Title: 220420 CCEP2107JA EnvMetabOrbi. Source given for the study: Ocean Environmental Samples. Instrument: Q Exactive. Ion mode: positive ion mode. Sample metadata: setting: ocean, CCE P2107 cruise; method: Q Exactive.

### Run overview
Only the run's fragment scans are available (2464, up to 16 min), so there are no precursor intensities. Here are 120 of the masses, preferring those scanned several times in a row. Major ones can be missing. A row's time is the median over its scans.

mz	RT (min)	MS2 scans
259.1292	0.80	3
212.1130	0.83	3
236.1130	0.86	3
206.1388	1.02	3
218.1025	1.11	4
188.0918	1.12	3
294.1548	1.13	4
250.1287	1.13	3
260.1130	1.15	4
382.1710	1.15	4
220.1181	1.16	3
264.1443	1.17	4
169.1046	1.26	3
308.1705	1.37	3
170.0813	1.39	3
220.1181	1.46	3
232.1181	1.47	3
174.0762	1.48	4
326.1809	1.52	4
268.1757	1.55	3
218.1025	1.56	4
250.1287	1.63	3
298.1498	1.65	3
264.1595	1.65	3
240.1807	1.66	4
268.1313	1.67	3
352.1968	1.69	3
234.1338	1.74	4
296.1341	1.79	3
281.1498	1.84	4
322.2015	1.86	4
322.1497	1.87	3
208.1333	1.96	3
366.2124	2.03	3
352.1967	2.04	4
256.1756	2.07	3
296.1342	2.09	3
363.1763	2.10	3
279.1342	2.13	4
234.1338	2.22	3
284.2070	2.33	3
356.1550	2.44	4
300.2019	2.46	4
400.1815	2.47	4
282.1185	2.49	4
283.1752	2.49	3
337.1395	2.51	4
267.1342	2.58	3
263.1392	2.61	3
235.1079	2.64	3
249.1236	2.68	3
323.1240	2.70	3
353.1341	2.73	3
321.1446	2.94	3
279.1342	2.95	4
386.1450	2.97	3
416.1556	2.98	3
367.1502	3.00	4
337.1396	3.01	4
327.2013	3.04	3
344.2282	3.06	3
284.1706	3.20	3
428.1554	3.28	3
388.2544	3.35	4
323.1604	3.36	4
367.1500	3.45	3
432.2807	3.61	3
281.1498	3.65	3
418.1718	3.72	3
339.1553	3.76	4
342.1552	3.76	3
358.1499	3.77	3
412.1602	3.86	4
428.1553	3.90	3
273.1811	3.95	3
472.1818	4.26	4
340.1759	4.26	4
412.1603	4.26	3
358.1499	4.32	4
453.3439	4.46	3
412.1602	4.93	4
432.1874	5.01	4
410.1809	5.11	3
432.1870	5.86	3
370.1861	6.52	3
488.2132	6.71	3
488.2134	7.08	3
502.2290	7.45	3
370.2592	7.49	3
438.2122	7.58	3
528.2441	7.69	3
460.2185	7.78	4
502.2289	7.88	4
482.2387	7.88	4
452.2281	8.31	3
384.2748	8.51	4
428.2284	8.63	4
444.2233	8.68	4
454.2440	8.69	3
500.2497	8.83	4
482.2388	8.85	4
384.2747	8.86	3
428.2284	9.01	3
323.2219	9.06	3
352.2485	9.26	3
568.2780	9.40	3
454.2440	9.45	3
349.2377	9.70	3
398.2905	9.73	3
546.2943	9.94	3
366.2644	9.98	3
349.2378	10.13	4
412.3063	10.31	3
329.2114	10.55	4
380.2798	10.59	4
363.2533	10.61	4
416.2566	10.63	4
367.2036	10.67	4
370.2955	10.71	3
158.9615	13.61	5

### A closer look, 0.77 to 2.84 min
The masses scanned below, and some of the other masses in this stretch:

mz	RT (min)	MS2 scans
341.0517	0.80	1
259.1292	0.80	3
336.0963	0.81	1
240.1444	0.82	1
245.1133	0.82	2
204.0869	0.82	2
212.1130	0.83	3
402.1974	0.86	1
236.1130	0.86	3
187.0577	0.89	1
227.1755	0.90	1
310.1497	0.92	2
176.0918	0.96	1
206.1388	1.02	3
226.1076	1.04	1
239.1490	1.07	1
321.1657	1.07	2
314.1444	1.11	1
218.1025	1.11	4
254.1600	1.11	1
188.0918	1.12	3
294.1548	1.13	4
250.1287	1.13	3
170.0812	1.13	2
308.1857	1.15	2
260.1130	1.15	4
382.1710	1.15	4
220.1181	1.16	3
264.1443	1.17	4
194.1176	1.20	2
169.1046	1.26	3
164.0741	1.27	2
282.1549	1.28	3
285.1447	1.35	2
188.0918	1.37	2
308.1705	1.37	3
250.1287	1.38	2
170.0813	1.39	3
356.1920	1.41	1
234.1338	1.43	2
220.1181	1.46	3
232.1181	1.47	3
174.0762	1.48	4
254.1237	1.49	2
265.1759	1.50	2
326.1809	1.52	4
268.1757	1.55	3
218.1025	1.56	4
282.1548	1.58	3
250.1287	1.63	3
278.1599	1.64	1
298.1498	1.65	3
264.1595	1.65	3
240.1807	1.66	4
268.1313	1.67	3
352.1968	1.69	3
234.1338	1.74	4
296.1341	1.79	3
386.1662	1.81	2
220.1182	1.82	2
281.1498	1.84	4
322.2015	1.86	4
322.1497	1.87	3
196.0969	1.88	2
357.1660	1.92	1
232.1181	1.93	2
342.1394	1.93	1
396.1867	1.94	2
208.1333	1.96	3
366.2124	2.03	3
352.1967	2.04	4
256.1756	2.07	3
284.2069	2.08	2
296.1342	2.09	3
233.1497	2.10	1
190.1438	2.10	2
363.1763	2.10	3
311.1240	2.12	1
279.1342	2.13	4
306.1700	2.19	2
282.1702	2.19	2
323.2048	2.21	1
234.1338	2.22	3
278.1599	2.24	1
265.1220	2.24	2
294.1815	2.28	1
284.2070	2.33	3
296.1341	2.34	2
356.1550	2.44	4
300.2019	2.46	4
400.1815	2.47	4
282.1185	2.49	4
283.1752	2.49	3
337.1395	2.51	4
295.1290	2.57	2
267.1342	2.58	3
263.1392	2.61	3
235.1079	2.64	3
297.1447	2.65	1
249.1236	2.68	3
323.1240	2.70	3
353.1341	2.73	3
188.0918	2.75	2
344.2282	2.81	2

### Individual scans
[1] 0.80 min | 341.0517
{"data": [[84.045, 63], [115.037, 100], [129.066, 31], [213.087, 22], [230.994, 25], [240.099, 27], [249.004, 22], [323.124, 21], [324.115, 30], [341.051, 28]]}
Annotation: [M+Na]+ of C9H18O10S; a weak lead is O=S(=O)(O)CC1OC(OCC(O)CO)C(O)C(O)C1O or something close to it.

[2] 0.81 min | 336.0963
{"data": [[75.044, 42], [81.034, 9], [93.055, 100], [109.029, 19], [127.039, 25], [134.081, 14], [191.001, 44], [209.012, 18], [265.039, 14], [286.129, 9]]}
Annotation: Appears at about the same time as scan 1, and together they fit one molecule, C9H18O10S, as [M+Na]+ there and [M+NH4]+ here. [M+NH4]+ of C9H18O10S; a weak lead is O=S(=O)(O)CC1OC(OCC(O)CO)C(O)C(O)C1O or something close to it. Class: Glycerolipids.
Annotated peaks:
75.044 C3H7O2+
81.034 C5H5O+
93.055 C3H9O3+
109.029 C6H5O2+
127.039 C6H7O3+
191.001 C6H7O5S+
209.012 C6H9O6S+
265.039 C9H13O7S+

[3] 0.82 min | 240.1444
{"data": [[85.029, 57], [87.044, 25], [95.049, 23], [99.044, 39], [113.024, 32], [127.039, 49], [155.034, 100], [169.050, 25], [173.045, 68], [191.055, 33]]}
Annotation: Ion formula probably C9H22NO6+. This spectrum alone may not be enough to confirm it.
Annotated peaks:
85.029 C4H5O2+
87.044 C4H7O2+
95.049 C6H7O+
99.044 C5H7O2+
113.024 C5H5O3+
127.039 C6H7O3+

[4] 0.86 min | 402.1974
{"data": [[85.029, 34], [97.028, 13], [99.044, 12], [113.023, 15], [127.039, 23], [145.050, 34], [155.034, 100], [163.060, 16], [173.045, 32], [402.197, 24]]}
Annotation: Ion formula probably C15H32NO11+.
Annotated peaks:
85.029 C4H5O2+
97.028 C5H5O2+
99.044 C5H7O2+
113.023 C5H5O3+
127.039 C6H7O3+
145.050 C6H9O4+
155.034 C7H7O4+
163.060 C6H11O5+
173.045 C7H9O5+
402.197 C15H32NO11+ precursor

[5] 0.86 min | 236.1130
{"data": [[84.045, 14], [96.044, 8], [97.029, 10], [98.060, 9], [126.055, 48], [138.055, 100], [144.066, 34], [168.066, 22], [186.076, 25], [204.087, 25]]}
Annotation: Likely Methyl 2-acetamido-2-deoxy-glucopyranoside, COC1OC(CO)C(O)C(O)C1NC(C)=O or a close isomer (C9H17NO6, [M+H]+). Class: Organooxygen compounds.
Annotated peaks:
84.045 C4H6NO+
96.044 C5H6NO+
97.029 C5H5O2+
98.060 C5H8NO+
126.055 C6H8NO2+
138.055 C7H8NO2+
144.066 C6H10NO3+
168.066 C8H10NO3+
186.076 C8H12NO4+
204.087 C8H14NO5+

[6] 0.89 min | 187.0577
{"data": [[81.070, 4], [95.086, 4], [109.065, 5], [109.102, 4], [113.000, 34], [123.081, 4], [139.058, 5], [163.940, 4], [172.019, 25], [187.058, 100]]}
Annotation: The ion is C6H12NaO5+. This scan alone may not settle the call.

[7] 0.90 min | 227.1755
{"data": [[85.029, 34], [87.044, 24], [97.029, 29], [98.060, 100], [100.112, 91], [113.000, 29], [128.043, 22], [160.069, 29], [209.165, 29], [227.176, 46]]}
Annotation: Ion formula probably C12H23N2O2+.
Annotated peaks:
85.029 C4H5O2+
87.044 C4H7O2+
97.029 C5H5O2+
98.060 C5H8NO+
100.112 C6H14N+
209.165 C12H21N2O+
227.176 C12H23N2O2+ precursor

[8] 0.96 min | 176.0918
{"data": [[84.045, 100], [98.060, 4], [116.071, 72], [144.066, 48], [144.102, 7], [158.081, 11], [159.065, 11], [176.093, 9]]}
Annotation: [M+H]+ of C7H13NO4; best candidate, uncertain: dimethyl 2-aminopentanedioate, COC(=O)CCC(N)C(=O)OC. Class: Carboxylic acids and derivatives.
Annotated peaks:
84.045 C4H6NO+
98.060 C5H8NO+
116.071 C5H10NO2+
144.066 C6H10NO3+
158.081 C7H12NO3+
159.065 C7H11O4+
176.093 C7H14NO4+ precursor
Chance of each structure for C7H13NO4 [M+H]+:
70% dimethyl 2-aminopentanedioate, COC(=O)CCC(N)C(=O)OC
30% other

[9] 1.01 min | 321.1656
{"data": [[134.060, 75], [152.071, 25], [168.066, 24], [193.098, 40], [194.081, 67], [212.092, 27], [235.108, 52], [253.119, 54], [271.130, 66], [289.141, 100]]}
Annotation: C13H25N2O7+; most likely C13H24N2O7 as [M+H]+. No structure assigned.
Annotated peaks:
134.060 C8H8NO+
152.071 C8H10NO2+
168.066 C8H10NO3+
193.098 C10H13N2O2+
194.081 C10H12NO3+
212.092 C10H14NO4+
235.108 C12H15N2O3+
253.119 C12H17N2O4+
271.130 C12H19N2O5+

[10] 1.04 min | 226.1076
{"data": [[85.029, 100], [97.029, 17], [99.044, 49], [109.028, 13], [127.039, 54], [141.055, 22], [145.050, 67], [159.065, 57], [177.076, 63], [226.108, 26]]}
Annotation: Low-mass fragments fit 159.065 C7H11O4+, 145.050 C6H9O4+, 141.055 C7H9O3+, 127.039 C6H7O3+, 109.028 C6H5O2+, 99.044 C5H7O2+, 97.029 C5H5O2+, 85.029 C4H5O2+.

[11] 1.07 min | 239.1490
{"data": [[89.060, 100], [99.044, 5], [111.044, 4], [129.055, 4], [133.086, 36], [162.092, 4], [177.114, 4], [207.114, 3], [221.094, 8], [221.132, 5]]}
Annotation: Likely pentaethylene glycol, OCCOCCOCCOCCOCCO (C10H22O6, [M+H]+). Class: Organooxygen compounds.
Annotated peaks:
89.060 C4H9O2+
99.044 C5H7O2+
133.086 C6H13O3+
Chance of each structure for C10H22O6 [M+H]+:
76% pentaethylene glycol, OCCOCCOCCOCCOCCO
24% other

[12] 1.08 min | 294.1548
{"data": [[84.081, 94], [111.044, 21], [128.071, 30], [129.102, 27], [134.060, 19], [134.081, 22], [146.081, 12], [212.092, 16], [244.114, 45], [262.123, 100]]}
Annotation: Low-mass fragments fit 146.081 C6H12NO3+, 134.081 C5H12NO3+, 129.102 C6H13N2O+, 128.071 C6H10NO2+, 84.081 C5H10N+. Commonly read as 84.081 (lysine or pipecolate immonium), though other structures fit.

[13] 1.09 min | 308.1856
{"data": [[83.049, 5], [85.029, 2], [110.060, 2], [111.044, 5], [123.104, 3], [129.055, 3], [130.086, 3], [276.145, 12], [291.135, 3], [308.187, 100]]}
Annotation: The ion is C17H26NO4+.
Annotated peaks:
83.049 C5H7O+
85.029 C4H5O2+
110.060 C6H8NO+
111.044 C6H7O2+
129.055 C6H9O3+
130.086 C6H12NO2+
308.187 C17H26NO4+ precursor

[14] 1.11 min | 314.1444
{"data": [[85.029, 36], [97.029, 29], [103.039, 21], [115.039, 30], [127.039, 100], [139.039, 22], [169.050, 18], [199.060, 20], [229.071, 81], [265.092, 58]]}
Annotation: [M+NH4]+ of C11H20O9; a weak lead is COC(=O)C1(OC)CC(O)C(O)C(C(O)C(O)CO)O1 or something close to it.
Annotated peaks:
85.029 C4H5O2+
97.029 C5H5O2+
103.039 C4H7O3+
115.039 C5H7O3+
127.039 C6H7O3+
139.039 C7H7O3+
169.050 C8H9O4+
199.060 C9H11O5+
229.071 C10H13O6+
265.092 C10H17O8+
Chance of each structure for C11H20O9 [M+NH4]+:
20% COC(=O)C1(OC)CC(O)C(O)C(C(O)C(O)CO)O1
80% other

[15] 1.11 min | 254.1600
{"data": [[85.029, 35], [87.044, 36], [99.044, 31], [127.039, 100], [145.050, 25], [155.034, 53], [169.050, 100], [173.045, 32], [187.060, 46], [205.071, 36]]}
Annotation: Unknown.

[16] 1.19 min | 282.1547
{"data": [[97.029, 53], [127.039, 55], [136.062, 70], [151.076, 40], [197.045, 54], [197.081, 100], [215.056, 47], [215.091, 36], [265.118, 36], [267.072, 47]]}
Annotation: Ion formula probably C11H24NO7+.
Annotated peaks:
97.029 C5H5O2+
127.039 C6H7O3+
151.076 C9H11O2+
197.081 C10H13O4+
215.091 C10H15O5+

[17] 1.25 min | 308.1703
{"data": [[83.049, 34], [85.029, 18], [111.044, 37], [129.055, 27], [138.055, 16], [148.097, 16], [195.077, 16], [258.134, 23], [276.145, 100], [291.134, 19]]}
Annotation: Precursor loses CH4O to 276.145. Tentative formulas, best first: C13H26NO7+, score 0.72. Under C13H26NO7+: peaks explained: 276.145 C12H22NO6+, 258.134 C12H20NO5+, 129.055 C6H9O3+, 111.044 C6H7O2+, 85.029 C4H5O2+, 83.049 C5H7O+.

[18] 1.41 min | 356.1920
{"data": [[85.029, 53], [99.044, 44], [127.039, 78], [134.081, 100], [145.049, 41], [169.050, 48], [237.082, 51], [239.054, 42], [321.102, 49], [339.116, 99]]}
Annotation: The ion is C14H30NO9+. This ion alone may not settle the call.
Annotated peaks:
85.029 C4H5O2+
99.044 C5H7O2+
127.039 C6H7O3+
134.081 C5H12NO3+
145.049 C6H9O4+
169.050 C8H9O4+

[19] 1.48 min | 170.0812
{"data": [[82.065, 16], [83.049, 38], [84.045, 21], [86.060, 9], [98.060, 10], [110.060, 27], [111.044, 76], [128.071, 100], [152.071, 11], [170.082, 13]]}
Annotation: The ion is C8H12NO3+. Possibly formed in the source.
Annotated peaks:
82.065 C5H8N+
83.049 C5H7O+
84.045 C4H6NO+
86.060 C4H8NO+
98.060 C5H8NO+
110.060 C6H8NO+
111.044 C6H7O2+
128.071 C6H10NO2+
152.071 C8H10NO2+
170.082 C8H12NO3+ precursor

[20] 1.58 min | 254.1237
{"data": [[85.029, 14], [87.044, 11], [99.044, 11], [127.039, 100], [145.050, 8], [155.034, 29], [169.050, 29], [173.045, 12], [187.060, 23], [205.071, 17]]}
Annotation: C9H20NO7+; most likely C9H16O7 as [M+NH4]+. No structure assigned.
Annotated peaks:
85.029 C4H5O2+
87.044 C4H7O2+
99.044 C5H7O2+
127.039 C6H7O3+
145.050 C6H9O4+
155.034 C7H7O4+
169.050 C8H9O4+
173.045 C7H9O5+
187.060 C8H11O5+
205.071 C8H13O6+

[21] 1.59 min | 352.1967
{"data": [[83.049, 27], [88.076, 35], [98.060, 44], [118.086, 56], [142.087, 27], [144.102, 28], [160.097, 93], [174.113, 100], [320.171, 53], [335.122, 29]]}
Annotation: C15H30NO8+; most likely C15H29NO8 as [M+H]+. No structure assigned. Class: Organooxygen compounds.
Annotated peaks:
83.049 C5H7O+
88.076 C4H10NO+
98.060 C5H8NO+
118.086 C5H12NO2+
142.087 C7H12NO2+
144.102 C7H14NO2+
160.097 C7H14NO3+
174.113 C8H16NO3+
320.171 C14H26NO7+

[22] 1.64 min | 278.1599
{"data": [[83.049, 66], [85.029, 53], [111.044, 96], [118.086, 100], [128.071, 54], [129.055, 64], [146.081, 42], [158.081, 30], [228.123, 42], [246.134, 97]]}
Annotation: Level 3: CAR 5:0;O2 | C12H23NO6 | [M+H]+.
Annotated peaks:
83.049 C5H7O+
85.029 C4H5O2+
111.044 C6H7O2+
118.086 C5H12NO2+
128.071 C6H10NO2+
129.055 C6H9O3+
146.081 C6H12NO3+
158.081 C7H12NO3+
228.123 C11H18NO4+
246.134 C11H20NO5+

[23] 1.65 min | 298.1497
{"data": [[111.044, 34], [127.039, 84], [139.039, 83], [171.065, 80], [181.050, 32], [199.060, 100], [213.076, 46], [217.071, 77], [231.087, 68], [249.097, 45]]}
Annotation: C11H24NO8+; most likely C11H20O8 as [M+NH4]+. No structure assigned.
Annotated peaks:
111.044 C6H7O2+
127.039 C6H7O3+
139.039 C7H7O3+
171.065 C8H11O4+
181.050 C9H9O4+
199.060 C9H11O5+
213.076 C10H13O5+
217.071 C9H13O6+
231.087 C10H15O6+
249.097 C10H17O7+

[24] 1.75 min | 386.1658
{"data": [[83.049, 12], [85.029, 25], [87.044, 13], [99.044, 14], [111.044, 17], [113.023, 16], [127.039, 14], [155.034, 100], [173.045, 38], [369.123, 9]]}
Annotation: C14H28NO11+; most likely C14H24O11 as [M+NH4]+. No structure assigned. Class: Organooxygen compounds.
Annotated peaks:
83.049 C5H7O+
85.029 C4H5O2+
87.044 C4H7O2+
99.044 C5H7O2+
111.044 C6H7O2+
113.023 C5H5O3+
127.039 C6H7O3+
155.034 C7H7O4+
173.045 C7H9O5+

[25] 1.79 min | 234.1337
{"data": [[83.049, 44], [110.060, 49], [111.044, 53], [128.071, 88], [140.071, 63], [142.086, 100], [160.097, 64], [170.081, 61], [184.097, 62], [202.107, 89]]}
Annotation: The ion is C10H20NO5+.
Annotated peaks:
83.049 C5H7O+
110.060 C6H8NO+
111.044 C6H7O2+
128.071 C6H10NO2+
140.071 C7H10NO2+
142.086 C7H12NO2+
160.097 C7H14NO3+
170.081 C8H12NO3+
184.097 C9H14NO3+
202.107 C9H16NO4+

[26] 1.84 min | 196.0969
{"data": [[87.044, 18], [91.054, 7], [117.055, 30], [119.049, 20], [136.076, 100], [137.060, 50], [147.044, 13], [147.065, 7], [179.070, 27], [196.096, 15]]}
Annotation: Tentative: Tyrosine methyl ester (C10H13NO3, [M+H]+), c1cc(O)ccc1CC(N)C(=O)OC, or a close isomer.
Annotated peaks:
91.054 C7H7+
119.049 C8H7O+
136.076 C8H10NO+
137.060 C8H9O2+
147.044 C9H7O2+
179.070 C10H11O3+
196.096 C10H14NO3+ precursor

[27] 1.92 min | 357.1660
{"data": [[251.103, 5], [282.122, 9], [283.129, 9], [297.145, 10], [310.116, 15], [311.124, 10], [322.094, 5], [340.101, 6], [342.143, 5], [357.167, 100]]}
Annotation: Ion formula probably C16H25N2O7+.
Annotated peaks:
251.103 C12H15N2O4+
282.122 C13H18N2O5+•
283.129 C13H19N2O5+
297.145 C14H21N2O5+
310.116 C14H18N2O6+•
311.124 C14H19N2O6+
342.143 C15H22N2O7+•
357.167 C16H25N2O7+ precursor

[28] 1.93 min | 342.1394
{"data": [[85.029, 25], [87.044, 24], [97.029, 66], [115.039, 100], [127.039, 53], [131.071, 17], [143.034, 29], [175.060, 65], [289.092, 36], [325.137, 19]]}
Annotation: C12H24NO10+; most likely C12H20O10 as [M+NH4]+. No structure assigned. Class: Organooxygen compounds.
Annotated peaks:
85.029 C4H5O2+
87.044 C4H7O2+
97.029 C5H5O2+
115.039 C5H7O3+
127.039 C6H7O3+
131.071 C6H11O3+
143.034 C6H7O4+
175.060 C7H11O5+
289.092 C12H17O8+

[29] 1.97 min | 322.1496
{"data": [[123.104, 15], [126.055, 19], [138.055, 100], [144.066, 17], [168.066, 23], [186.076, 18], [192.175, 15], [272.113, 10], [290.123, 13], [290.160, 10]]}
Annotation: C13H24NO8+; most likely C13H23NO8 as [M+H]+. No structure assigned. Class: Organooxygen compounds.
Annotated peaks:
126.055 C6H8NO2+
138.055 C7H8NO2+
144.066 C6H10NO3+
168.066 C8H10NO3+
186.076 C8H12NO4+
272.113 C12H18NO6+
290.123 C12H20NO7+

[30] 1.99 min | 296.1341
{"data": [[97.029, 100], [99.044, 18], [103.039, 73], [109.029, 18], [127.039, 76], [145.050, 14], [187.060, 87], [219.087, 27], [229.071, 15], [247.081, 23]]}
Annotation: C11H22NO8+; most likely C11H18O8 as [M+NH4]+. No structure assigned.
Annotated peaks:
97.029 C5H5O2+
99.044 C5H7O2+
103.039 C4H7O3+
109.029 C6H5O2+
127.039 C6H7O3+
145.050 C6H9O4+
187.060 C8H11O5+
219.087 C9H15O6+
229.071 C10H13O6+
247.081 C10H15O7+

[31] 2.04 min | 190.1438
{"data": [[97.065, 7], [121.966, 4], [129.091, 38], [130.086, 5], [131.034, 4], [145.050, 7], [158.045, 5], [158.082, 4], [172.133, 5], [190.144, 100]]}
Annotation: The ion is C9H20NO3+.
Annotated peaks:
97.065 C6H9O+
129.091 C7H13O2+
130.086 C6H12NO2+
172.133 C9H18NO2+
190.144 C9H20NO3+ precursor

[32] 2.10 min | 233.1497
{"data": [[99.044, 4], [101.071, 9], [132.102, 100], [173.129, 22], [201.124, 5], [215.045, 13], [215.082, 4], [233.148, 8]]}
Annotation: C10H21N2O4+; most likely C10H20N2O4 as [M+H]+. No structure assigned. Class: Carboxylic acids and derivatives.
Annotated peaks:
101.071 C4H9N2O+
132.102 C6H14NO2+
173.129 C8H17N2O2+
201.124 C9H17N2O3+
233.148 C10H21N2O4+ precursor

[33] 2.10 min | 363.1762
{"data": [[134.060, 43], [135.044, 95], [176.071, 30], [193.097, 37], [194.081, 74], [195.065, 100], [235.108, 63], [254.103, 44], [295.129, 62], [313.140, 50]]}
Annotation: C15H27N2O8+; most likely C15H26N2O8 as [M+H]+. No structure assigned. Class: Organooxygen compounds.
Annotated peaks:
134.060 C8H8NO+
135.044 C8H7O2+
176.071 C10H10NO2+
193.097 C10H13N2O2+
194.081 C10H12NO3+
195.065 C10H11O4+
235.108 C12H15N2O3+
254.103 C12H16NO5+
295.129 C14H19N2O5+
313.140 C14H21N2O6+
Chance of each structure for C15H26N2O8 [M+H]+:
14% COC(=O)C1(OC)CC(O)C(NC(C)=O)C(C(NC(C)=O)C(C)O)O1 (in silico)
86% other

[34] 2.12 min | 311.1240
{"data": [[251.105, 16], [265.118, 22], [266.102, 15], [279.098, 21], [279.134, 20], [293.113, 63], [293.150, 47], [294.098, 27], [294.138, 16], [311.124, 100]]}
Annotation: The ion is C14H19N2O6+.
Annotated peaks:
265.118 C13H17N2O4+
266.102 C13H16NO5+
279.098 C13H15N2O5+
293.113 C14H17N2O5+
294.098 C14H16NO6+
311.124 C14H19N2O6+ precursor

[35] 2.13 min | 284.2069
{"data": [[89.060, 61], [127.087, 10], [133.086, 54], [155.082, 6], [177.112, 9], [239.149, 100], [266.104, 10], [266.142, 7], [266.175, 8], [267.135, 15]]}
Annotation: C12H30NO6+; most likely C12H26O6 as [M+NH4]+. No structure assigned. Class: Organooxygen compounds.
Annotated peaks:
89.060 C4H9O2+
133.086 C6H13O3+
239.149 C10H23O6+
Chance of each structure for C12H26O6 [M+NH4]+:
41% 3,6,9,12,15-Pentaoxaheptadecan-1-ol, CCOCCOCCOCCOCCOCCO
59% other

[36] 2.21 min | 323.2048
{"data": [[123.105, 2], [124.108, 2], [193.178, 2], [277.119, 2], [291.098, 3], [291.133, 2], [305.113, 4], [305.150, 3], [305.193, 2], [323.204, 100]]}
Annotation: Ion formula probably C18H28NO4+. The selected precursor is its M+1 isotope peak.

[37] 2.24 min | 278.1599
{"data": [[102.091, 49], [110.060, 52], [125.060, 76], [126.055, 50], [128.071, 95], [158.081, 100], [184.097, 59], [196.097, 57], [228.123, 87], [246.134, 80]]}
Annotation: C12H24NO6+; most likely C12H23NO6 as [M+H]+. No structure assigned.
Annotated peaks:
102.091 C5H12NO+
110.060 C6H8NO+
125.060 C7H9O2+
126.055 C6H8NO2+
128.071 C6H10NO2+
158.081 C7H12NO3+
184.097 C9H14NO3+
196.097 C10H14NO3+
228.123 C11H18NO4+
246.134 C11H20NO5+

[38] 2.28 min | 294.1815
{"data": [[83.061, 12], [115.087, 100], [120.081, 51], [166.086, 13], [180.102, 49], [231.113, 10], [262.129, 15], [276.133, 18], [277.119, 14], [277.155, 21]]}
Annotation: Ion formula probably C15H24N3O3+. This spectrum alone may not be enough to confirm it.
Annotated peaks:
83.061 C4H7N2+
115.087 C5H11N2O+
120.081 C8H10N+
166.086 C9H12NO2+
180.102 C10H14NO2+
231.113 C13H15N2O2+
277.155 C15H21N2O3+

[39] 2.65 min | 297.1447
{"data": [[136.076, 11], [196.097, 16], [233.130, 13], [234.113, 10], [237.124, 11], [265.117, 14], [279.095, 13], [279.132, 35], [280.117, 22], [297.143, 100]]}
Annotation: The ion is C14H21N2O5+.
Annotated peaks:
136.076 C8H10NO+
196.097 C10H14NO3+
234.113 C13H16NO3+
237.124 C12H17N2O3+
297.143 C14H21N2O5+ precursor

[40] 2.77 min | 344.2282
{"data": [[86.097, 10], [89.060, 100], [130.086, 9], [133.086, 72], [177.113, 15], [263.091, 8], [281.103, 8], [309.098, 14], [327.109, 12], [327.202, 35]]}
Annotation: Likely heptaethylene glycol, OCCOCCOCCOCCOCCOCCOCCO or a close isomer (C14H30O8, [M+NH4]+).
Annotated peaks:
89.060 C4H9O2+
133.086 C6H13O3+
177.113 C8H17O4+
327.202 C14H31O8+
Chance of each structure for C14H30O8 [M+NH4]+:
15% heptaethylene glycol, OCCOCCOCCOCCOCCOCCOCCO
85% other

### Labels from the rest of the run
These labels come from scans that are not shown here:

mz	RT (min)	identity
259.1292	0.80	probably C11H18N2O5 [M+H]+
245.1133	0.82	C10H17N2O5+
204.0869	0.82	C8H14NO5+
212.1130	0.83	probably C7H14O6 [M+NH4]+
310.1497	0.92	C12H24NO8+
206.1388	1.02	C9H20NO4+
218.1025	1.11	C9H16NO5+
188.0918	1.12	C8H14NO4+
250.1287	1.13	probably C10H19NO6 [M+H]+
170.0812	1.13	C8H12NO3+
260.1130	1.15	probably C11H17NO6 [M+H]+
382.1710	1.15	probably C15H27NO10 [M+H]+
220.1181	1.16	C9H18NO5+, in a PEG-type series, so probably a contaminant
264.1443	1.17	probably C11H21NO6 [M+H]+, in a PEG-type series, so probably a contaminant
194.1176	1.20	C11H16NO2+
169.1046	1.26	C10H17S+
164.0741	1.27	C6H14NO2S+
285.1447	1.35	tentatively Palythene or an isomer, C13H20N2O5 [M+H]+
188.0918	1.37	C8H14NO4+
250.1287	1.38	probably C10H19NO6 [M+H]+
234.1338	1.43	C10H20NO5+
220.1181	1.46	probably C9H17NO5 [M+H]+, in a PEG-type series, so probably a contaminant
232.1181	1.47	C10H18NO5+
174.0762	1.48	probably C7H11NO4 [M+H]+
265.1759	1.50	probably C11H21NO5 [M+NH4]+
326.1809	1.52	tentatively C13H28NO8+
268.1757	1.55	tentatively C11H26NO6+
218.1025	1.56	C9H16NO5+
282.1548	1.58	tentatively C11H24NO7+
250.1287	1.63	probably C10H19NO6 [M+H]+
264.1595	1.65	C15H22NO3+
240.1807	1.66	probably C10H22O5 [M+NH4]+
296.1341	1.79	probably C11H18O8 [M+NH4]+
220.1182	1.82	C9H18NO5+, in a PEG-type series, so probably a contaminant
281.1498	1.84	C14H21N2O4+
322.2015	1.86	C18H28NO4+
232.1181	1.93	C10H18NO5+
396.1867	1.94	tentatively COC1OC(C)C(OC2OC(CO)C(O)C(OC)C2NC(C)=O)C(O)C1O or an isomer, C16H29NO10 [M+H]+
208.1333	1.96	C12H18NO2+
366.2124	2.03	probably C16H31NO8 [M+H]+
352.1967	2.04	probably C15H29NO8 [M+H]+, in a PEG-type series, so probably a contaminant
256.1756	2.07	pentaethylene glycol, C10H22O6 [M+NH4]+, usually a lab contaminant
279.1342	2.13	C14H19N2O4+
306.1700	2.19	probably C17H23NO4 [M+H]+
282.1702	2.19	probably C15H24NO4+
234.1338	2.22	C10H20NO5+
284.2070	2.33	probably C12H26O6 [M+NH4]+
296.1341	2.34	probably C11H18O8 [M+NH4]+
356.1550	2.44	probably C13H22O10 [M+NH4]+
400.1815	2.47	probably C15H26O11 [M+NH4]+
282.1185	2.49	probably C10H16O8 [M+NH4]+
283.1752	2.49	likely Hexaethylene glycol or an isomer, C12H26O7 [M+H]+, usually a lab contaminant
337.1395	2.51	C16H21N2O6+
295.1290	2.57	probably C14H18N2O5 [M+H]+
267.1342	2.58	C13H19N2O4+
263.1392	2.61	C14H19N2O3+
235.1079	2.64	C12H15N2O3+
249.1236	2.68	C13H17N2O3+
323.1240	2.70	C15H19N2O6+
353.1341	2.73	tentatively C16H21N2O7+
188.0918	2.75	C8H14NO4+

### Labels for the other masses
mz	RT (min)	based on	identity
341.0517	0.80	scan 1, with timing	probably [M+Na]+ of the molecule that gives 336.0963 (tentatively O=S(=O)(O)CC1OC(OCC(O)CO)C(O)C(O)C1O or an isomer)
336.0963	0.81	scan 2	tentatively O=S(=O)(O)CC1OC(OCC(O)CO)C(O)C(O)C1O or an isomer, C9H18O10S [M+NH4]+
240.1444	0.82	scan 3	tentatively C9H22NO6+
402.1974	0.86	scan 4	tentatively C15H32NO11+
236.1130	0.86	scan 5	likely Methyl 2-acetamido-2-deoxy-glucopyranoside or an isomer, C9H17NO6 [M+H]+
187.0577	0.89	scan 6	probably C6H12NaO5+
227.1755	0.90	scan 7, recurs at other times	tentatively C12H23N2O2+ (perhaps background, or a peak's tail)
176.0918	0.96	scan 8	tentatively dimethyl 2-aminopentanedioate, C7H13NO4 [M+H]+, though it lies in a PEG-type series
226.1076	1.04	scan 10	unassigned
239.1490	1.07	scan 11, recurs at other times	likely pentaethylene glycol, C10H22O6 [M+H]+, usually a lab contaminant (perhaps background, or a peak's tail)
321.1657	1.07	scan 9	probably C13H24N2O7 [M+H]+
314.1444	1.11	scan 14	tentatively COC(=O)C1(OC)CC(O)C(O)C(C(O)C(O)CO)O1 or an isomer, C11H20O9 [M+NH4]+
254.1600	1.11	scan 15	unassigned
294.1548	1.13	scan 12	unassigned
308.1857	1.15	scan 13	C17H26NO4+
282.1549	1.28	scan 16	tentatively C11H24NO7+
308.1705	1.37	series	probably an ethoxylated polymer, in a series 44.026 Da apart in neutral mass
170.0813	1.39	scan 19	C8H12NO3+
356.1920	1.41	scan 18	probably C14H30NO9+
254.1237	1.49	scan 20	probably C9H16O7 [M+NH4]+
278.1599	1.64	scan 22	CAR 5:0;O2, C12H23NO6 [M+H]+
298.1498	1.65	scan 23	probably C11H20O8 [M+NH4]+
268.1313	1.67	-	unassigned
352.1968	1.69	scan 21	probably C15H29NO8 [M+H]+, in a PEG-type series, so probably a contaminant
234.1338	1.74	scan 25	C10H20NO5+
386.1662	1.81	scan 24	probably C14H24O11 [M+NH4]+
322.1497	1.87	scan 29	probably C13H23NO8 [M+H]+
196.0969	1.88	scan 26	tentatively Tyrosine methyl ester or an isomer, C10H13NO3 [M+H]+
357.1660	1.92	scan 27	tentatively C16H25N2O7+
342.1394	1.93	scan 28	probably C12H20O10 [M+NH4]+
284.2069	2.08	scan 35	probably C12H26O6 [M+NH4]+
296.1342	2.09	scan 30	probably C11H18O8 [M+NH4]+
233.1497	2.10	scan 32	probably C10H20N2O4 [M+H]+
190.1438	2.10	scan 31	C9H20NO3+
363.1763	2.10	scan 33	probably C15H26N2O8 [M+H]+
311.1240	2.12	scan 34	C14H19N2O6+
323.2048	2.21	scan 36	perhaps an isotope peak of C18H28NO4+
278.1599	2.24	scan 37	probably C12H23NO6 [M+H]+
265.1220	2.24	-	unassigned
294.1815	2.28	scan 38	tentatively C15H24N3O3+
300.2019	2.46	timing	probably [M+NH4]+ of the molecule that gives 283.1752 (likely Hexaethylene glycol or an isomer), usually a lab contaminant
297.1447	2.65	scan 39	C14H21N2O5+
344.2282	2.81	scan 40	likely heptaethylene glycol or an isomer, C14H30O8 [M+NH4]+, usually a lab contaminant

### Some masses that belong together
- At 0.81 min, 2 masses probably come from one molecule, tentatively O=S(=O)(O)CC1OC(OCC(O)CO)C(O)C(O)C1O or an isomer (C9H18O10S): 336.0963 [M+NH4]+ and 341.0517 [M+Na]+.
- At 2.49 min, 2 masses probably come from one molecule, likely Hexaethylene glycol or an isomer (C12H26O7), usually a lab contaminant: 283.1752 [M+H]+ and 300.2019 [M+NH4]+.